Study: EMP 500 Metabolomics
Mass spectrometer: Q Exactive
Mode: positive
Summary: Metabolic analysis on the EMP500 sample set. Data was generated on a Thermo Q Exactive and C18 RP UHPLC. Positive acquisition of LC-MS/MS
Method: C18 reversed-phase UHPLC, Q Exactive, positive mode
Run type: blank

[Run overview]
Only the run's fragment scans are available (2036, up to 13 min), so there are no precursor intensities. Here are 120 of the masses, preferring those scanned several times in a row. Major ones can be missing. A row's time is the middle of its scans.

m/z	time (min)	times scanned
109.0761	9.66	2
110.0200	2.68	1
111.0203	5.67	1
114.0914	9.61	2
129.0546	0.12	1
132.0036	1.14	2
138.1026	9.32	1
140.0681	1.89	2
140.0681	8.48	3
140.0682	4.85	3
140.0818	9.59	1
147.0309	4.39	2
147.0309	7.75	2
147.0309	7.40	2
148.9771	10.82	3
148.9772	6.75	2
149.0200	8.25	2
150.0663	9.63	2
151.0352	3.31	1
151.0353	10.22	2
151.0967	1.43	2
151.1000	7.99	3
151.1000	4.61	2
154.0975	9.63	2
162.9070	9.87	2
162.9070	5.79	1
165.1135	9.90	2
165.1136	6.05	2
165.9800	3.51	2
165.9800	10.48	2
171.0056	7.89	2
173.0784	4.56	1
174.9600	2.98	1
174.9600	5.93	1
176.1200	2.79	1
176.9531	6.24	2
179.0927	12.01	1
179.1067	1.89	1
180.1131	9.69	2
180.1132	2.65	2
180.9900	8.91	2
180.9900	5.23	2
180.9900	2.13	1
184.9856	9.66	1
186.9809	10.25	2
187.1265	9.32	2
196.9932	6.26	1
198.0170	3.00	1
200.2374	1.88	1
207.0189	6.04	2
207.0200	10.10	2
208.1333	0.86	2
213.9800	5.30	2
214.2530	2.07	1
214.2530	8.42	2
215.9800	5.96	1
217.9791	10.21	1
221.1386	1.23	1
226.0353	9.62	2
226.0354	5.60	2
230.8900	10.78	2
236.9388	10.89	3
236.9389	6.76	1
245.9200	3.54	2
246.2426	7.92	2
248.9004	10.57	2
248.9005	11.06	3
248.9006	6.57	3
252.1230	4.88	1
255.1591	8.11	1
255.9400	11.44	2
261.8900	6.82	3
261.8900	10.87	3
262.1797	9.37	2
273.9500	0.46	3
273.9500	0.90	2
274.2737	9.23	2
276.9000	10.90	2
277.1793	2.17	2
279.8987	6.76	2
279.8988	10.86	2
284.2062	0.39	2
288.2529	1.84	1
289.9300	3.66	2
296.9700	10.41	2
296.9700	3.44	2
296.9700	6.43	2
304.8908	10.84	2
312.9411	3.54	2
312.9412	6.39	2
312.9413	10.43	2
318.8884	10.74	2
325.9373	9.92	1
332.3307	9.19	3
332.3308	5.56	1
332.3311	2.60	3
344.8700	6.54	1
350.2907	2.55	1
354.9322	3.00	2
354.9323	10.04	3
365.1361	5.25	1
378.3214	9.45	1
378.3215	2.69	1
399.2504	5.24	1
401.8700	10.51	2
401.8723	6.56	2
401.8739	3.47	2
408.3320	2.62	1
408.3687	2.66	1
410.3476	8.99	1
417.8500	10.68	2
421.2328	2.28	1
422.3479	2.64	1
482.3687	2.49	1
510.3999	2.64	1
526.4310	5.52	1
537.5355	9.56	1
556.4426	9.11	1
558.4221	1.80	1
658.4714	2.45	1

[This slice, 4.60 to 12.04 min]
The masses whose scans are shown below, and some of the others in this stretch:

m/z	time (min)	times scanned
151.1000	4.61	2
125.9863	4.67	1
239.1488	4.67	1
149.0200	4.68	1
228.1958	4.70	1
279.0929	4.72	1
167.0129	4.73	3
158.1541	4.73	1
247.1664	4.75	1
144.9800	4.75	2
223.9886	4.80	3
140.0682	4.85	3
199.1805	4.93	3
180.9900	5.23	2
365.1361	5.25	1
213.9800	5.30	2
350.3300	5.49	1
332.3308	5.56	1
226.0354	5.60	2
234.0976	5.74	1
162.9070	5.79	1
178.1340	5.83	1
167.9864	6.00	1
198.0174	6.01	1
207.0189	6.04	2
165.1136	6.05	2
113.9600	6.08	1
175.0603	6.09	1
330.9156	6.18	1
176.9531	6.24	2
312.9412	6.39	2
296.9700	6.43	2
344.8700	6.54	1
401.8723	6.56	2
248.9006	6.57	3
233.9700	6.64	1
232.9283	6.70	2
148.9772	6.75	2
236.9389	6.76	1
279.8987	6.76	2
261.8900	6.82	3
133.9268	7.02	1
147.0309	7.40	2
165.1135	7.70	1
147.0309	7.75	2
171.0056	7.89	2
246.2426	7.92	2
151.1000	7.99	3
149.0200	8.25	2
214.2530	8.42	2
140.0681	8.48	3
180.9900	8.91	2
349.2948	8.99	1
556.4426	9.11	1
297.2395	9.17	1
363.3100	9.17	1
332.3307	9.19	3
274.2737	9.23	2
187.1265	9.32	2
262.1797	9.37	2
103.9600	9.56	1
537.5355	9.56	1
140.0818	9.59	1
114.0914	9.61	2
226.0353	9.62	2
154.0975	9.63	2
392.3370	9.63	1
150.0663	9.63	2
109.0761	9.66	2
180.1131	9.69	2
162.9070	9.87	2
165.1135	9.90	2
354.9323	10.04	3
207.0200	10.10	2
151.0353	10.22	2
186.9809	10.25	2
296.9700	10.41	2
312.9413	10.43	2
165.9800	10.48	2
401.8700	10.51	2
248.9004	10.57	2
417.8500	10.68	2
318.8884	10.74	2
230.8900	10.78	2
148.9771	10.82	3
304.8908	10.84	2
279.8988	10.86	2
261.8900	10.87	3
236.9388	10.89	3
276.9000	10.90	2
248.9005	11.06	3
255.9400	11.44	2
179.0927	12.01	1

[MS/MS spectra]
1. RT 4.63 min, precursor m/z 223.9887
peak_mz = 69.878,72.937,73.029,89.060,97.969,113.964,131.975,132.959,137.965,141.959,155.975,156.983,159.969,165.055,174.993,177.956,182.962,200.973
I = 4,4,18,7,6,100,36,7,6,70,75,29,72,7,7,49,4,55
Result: Likely inorganic or metal-containing ion. Confidence 0.80.

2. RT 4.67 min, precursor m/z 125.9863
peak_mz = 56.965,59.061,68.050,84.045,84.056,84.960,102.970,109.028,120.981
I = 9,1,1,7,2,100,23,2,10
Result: Likely calcium adduct ion: CaC3H4NO2+. Confidence 0.65.

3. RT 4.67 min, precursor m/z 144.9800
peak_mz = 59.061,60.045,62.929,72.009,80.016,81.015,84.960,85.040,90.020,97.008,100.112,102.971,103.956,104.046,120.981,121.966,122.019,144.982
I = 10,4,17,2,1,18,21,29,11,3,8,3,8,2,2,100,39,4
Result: Likely inorganic or metal-containing ion. A better scan would help confirm this. Confidence 0.78.

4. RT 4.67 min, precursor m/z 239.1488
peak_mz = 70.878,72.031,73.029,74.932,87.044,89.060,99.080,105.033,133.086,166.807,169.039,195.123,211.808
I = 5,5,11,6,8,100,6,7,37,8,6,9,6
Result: [M+H]+ of C10H22O6, probably pentaethylene glycol, OCCOCCOCCOCCOCCO. Confidence 0.84. Class: Organooxygen compounds.
Annotated peaks: 73.029: C3H5O2+ | 87.044: C4H7O2+ | 89.060: C4H9O2+ (piece *CCOCCO) | 99.080: C6H11O+ | 105.033: C7H5O+ | 133.086: C6H13O3+ (piece *CCOCCOCCO) | 195.123: C8H19O5+
Ranked candidates for C10H22O6 [M+H]+: 84% pentaethylene glycol, OCCOCCOCCOCCOCCO | 16% not listed

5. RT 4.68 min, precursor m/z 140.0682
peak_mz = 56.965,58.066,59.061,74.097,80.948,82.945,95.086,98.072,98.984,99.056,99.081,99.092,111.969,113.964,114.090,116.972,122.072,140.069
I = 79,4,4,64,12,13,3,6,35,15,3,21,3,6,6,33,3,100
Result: Not annotated.

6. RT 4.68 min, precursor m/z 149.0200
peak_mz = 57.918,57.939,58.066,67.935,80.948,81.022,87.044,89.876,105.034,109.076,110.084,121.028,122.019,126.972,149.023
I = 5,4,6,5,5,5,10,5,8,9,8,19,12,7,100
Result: No confident match or formula.

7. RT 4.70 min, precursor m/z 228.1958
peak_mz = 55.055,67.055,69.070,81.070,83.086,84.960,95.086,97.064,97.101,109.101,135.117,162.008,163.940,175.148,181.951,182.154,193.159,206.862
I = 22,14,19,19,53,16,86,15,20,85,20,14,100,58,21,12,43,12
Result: Ion formula C13H26NO2+; adduct and structure open. Confidence 1.00.
Annotated peaks: 55.055: C4H7+ | 67.055: C5H7+ | 69.070: C5H9+ | 81.070: C6H9+ | 83.086: C6H11+ | 95.086: C7H11+ | 97.064: C6H9O+ | 97.101: C7H13+ | 109.101: C8H13+ | 135.117: C10H15+ | 175.148: C13H19+ | 182.154: C11H20NO+ | 193.159: C13H21O+

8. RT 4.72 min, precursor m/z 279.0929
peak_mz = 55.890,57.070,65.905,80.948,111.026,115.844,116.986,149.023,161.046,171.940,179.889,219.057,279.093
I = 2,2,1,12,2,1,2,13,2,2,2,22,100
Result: Ion formula C18H16OP+; adduct and structure open.

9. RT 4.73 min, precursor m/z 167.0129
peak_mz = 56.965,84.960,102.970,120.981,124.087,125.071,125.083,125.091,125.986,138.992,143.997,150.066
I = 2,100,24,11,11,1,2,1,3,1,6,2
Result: Likely inorganic or metal-containing ion. Confidence 0.80.

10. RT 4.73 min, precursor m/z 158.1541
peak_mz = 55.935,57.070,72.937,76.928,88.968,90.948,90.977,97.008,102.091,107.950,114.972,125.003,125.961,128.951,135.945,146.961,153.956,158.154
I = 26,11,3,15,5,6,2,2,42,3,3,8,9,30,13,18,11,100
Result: C9H20NO+; most likely C9H19NO as [M+H]+. No structure assigned.

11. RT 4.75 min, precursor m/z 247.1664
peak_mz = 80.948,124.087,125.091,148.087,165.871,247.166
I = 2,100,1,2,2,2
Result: Best ion formula, uncertain: C12H19N6+. Confidence 0.79.
Annotated peaks: 124.087: C6H10N3+ | 247.166: C12H19N6+ precursor

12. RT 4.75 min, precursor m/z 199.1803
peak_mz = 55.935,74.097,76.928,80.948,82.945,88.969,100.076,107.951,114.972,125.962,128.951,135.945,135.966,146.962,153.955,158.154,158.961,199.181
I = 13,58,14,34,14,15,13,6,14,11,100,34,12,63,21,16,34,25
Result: Best ion formula, uncertain: C11H23N2O+. Some main peaks are unassigned, so the spectrum may be mixed.

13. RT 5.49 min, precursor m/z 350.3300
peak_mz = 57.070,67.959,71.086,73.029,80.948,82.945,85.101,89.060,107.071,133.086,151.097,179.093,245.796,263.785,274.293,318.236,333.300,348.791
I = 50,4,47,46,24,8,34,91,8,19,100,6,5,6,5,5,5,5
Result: Unknown.

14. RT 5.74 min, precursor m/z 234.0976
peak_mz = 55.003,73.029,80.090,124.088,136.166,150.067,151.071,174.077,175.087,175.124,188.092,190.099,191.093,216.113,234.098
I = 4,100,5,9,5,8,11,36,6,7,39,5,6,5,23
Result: C9H16NO6+; most likely C9H15NO6 as [M+H]+. No structure assigned. Confidence 0.78. Class: Carboxylic acids and derivatives.
Annotated peaks: 73.029: C3H5O2+ | 174.077: C7H12NO4+ | 188.092: C8H14NO4+ | 234.098: C9H16NO6+ precursor

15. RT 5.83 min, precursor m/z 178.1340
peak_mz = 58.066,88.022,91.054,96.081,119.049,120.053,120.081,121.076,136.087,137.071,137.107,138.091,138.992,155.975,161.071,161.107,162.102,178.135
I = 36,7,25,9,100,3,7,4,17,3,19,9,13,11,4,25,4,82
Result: Best ion formula, uncertain: C10H16N3+. Another ion of the same compound would help confirm this.

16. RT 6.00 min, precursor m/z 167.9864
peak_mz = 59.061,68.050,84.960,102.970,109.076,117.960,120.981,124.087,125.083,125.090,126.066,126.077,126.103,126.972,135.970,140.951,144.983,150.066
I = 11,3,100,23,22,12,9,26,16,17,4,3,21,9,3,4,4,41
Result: Likely inorganic or metal-containing ion. A better scan would help confirm this. Confidence 0.78.

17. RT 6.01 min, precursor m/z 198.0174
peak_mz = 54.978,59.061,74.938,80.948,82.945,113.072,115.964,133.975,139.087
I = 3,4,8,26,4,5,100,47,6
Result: Likely inorganic or metal-containing ion. Confidence 0.80.

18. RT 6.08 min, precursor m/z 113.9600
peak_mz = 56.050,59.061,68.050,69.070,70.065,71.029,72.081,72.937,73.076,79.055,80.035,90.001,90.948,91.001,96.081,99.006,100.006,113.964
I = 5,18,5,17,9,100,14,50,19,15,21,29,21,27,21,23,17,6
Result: Not annotated.

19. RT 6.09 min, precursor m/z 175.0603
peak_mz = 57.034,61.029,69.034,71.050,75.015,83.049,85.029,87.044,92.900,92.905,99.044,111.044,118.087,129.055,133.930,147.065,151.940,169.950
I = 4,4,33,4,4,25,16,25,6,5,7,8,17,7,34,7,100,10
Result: C7H11O5+; most likely C7H10O5 as [M+H]+. No structure assigned. Some main peaks are unassigned, so the spectrum may be mixed.

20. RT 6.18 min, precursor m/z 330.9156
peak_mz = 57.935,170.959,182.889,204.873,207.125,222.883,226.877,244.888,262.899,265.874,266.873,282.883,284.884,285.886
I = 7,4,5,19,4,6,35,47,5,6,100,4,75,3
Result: Likely inorganic or metal-containing ion. Confidence 0.80.

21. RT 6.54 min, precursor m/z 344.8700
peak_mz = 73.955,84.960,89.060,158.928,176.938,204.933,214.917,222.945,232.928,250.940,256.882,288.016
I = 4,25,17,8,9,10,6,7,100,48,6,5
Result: Likely inorganic or metal-containing ion. Confidence 0.80.

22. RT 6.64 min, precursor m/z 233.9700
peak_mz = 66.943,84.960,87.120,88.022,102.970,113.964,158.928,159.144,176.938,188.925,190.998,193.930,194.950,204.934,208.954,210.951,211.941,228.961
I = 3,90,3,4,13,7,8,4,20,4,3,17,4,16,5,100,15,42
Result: Likely inorganic or metal-containing ion. Confidence 0.80.

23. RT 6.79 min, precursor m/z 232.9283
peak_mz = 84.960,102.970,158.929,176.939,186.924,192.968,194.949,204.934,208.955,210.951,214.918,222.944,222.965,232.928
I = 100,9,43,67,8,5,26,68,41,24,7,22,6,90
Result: Likely inorganic or metal-containing ion. Confidence 0.80.

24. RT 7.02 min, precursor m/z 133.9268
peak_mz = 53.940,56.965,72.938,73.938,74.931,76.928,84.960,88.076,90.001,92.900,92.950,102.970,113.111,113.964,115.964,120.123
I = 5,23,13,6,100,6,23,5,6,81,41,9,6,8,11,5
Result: Likely inorganic or metal-containing ion. Confidence 0.80.

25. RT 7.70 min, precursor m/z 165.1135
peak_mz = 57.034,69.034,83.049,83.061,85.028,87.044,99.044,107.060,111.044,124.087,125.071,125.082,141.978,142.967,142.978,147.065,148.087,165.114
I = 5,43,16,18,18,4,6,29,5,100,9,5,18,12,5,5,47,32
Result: Best ion formula, uncertain: C8H13N4+. Confidence 0.86.
Annotated peaks: 83.061: C4H7N2+ | 107.060: C6H7N2+ | 124.087: C6H10N3+ | 125.082: C5H9N4+ | 148.087: C8H10N3+ | 165.114: C8H13N4+ precursor

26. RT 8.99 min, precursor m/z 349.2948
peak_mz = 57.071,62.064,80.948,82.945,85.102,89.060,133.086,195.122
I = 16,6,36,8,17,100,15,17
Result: Ion formula C19H41O5+; adduct and structure open. Another ion of the same compound would help confirm this. Confidence 0.95.
Annotated peaks: 57.071: C4H9+ | 85.102: C6H13+ | 195.122: C8H19O5+

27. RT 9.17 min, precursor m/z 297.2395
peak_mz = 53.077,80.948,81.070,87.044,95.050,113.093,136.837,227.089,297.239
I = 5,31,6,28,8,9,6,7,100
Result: Unknown.

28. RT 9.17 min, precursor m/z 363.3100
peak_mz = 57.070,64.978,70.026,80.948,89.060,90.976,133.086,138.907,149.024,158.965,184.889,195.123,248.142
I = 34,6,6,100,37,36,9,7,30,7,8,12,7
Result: Ion formula C20H43O5+; adduct and structure open. Some main peaks are unassigned, so the spectrum may be mixed.

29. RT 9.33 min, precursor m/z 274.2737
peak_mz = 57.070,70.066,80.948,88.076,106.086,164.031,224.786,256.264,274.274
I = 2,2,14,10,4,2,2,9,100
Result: Ion formula C16H36NO2+; adduct and structure open. Confidence 0.99. Class: Fatty Acyls.
Annotated peaks: 57.070: C4H9+ | 256.264: C16H34NO+ | 274.274: C16H36NO2+ precursor

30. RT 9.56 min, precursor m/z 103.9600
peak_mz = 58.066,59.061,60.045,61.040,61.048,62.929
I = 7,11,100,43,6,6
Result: Unassigned.

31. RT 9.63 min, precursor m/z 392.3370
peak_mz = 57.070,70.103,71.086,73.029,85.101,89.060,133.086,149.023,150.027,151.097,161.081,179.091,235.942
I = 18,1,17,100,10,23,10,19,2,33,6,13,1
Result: C21H46NO5+; most likely C21H42O5 as [M+NH4]+. No structure assigned. Confidence 0.78.
Annotated peaks: 57.070: C4H9+ | 71.086: C5H11+ | 73.029: C3H5O2+ | 85.101: C6H13+ | 151.097: C6H15O4+ | 161.081: C7H13O4+ | 179.091: C7H15O5+
Ranked candidates for C21H42O5 [M+NH4]+: 19% CCCCCCCCCCCCCCOCCOCCOCCOC=O (in silico) | 81% not listed

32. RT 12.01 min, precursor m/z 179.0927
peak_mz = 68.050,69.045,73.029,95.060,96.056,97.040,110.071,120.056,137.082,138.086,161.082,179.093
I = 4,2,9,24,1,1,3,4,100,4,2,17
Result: Ion formula C8H11N4O+; adduct and structure open. Confidence 1.00.
Annotated peaks: 95.060: C5H7N2+ | 137.082: C6H9N4+ | 179.093: C8H11N4O+ precursor

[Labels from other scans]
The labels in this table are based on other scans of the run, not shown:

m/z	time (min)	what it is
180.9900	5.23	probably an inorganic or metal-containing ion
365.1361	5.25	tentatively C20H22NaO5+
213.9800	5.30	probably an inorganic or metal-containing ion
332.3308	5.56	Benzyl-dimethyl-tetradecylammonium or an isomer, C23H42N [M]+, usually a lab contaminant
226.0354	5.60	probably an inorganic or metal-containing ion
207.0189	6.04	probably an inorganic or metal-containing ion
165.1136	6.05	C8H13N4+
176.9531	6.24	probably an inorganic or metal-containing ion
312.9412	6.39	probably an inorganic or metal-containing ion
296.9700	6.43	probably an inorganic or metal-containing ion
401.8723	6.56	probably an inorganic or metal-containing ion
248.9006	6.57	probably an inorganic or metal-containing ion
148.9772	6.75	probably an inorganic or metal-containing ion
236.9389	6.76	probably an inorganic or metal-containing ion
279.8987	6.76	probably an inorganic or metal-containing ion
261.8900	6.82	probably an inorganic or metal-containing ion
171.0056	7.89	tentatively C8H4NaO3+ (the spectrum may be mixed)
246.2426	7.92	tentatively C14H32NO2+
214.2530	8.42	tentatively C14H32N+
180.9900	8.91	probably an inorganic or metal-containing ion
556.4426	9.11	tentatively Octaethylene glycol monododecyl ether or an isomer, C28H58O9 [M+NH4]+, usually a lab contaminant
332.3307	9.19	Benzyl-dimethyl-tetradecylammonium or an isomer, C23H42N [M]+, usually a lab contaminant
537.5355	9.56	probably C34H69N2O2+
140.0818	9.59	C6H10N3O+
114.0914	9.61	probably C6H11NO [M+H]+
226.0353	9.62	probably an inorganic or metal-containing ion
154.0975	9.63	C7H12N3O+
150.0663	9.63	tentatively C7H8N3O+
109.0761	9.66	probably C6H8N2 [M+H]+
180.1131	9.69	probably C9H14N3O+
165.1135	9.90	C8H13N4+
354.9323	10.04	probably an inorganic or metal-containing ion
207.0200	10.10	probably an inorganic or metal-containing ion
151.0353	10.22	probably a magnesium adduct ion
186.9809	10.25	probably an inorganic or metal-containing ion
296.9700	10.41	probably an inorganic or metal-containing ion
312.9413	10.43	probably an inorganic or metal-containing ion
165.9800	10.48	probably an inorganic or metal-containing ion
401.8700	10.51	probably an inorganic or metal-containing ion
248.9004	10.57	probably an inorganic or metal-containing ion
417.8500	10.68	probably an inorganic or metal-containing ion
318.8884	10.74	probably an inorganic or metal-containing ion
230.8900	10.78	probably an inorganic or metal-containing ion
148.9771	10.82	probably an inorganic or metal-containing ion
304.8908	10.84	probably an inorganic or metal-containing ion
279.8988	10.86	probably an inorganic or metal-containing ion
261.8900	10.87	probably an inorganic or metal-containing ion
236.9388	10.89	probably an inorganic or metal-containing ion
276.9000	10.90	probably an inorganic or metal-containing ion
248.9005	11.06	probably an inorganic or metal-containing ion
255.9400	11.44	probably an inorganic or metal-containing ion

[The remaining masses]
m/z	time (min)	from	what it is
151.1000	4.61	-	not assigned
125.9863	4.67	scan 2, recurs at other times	probably a calcium adduct ion (perhaps background, or a peak's tail)
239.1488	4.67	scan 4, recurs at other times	likely pentaethylene glycol, C10H22O6 [M+H]+, usually a lab contaminant (perhaps background, or a peak's tail)
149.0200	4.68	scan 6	not assigned
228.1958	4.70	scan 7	C13H26NO2+
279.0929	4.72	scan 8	probably C18H16OP+
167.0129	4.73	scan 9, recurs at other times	probably an inorganic or metal-containing ion (perhaps background, or a peak's tail)
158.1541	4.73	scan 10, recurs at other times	probably C9H19NO [M+H]+ (perhaps background, or a peak's tail)
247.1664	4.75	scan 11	tentatively C12H19N6+
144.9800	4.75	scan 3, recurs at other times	probably an inorganic or metal-containing ion (perhaps background, or a peak's tail)
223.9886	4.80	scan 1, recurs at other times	probably an inorganic or metal-containing ion (perhaps background, or a peak's tail)
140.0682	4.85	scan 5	not assigned
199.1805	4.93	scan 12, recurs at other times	tentatively C11H23N2O+ (the spectrum may be mixed) (perhaps background, or a peak's tail)
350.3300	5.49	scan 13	not assigned
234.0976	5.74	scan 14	probably C9H15NO6 [M+H]+
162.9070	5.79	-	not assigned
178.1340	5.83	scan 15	tentatively C10H16N3+
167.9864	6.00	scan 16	probably an inorganic or metal-containing ion
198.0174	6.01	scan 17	probably an inorganic or metal-containing ion
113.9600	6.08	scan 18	not assigned
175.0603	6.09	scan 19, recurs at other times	probably C7H10O5 [M+H]+ (the spectrum may be mixed) (perhaps background, or a peak's tail)
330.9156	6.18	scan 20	probably an inorganic or metal-containing ion
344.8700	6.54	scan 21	probably an inorganic or metal-containing ion
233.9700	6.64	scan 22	probably an inorganic or metal-containing ion
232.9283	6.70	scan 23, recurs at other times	probably an inorganic or metal-containing ion (perhaps background, or a peak's tail)
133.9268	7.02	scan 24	probably an inorganic or metal-containing ion
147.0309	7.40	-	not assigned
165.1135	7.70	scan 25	tentatively C8H13N4+
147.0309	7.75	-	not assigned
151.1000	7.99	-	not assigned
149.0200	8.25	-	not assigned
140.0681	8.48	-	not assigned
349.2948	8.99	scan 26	probably C19H41O5+
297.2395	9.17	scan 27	not assigned
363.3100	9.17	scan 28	probably C20H43O5+ (the spectrum may be mixed)
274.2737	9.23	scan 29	C16H36NO2+
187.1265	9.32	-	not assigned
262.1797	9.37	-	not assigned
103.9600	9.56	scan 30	not assigned
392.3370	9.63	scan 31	probably C21H42O5 [M+NH4]+
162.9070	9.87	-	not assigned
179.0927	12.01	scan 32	C8H11N4O+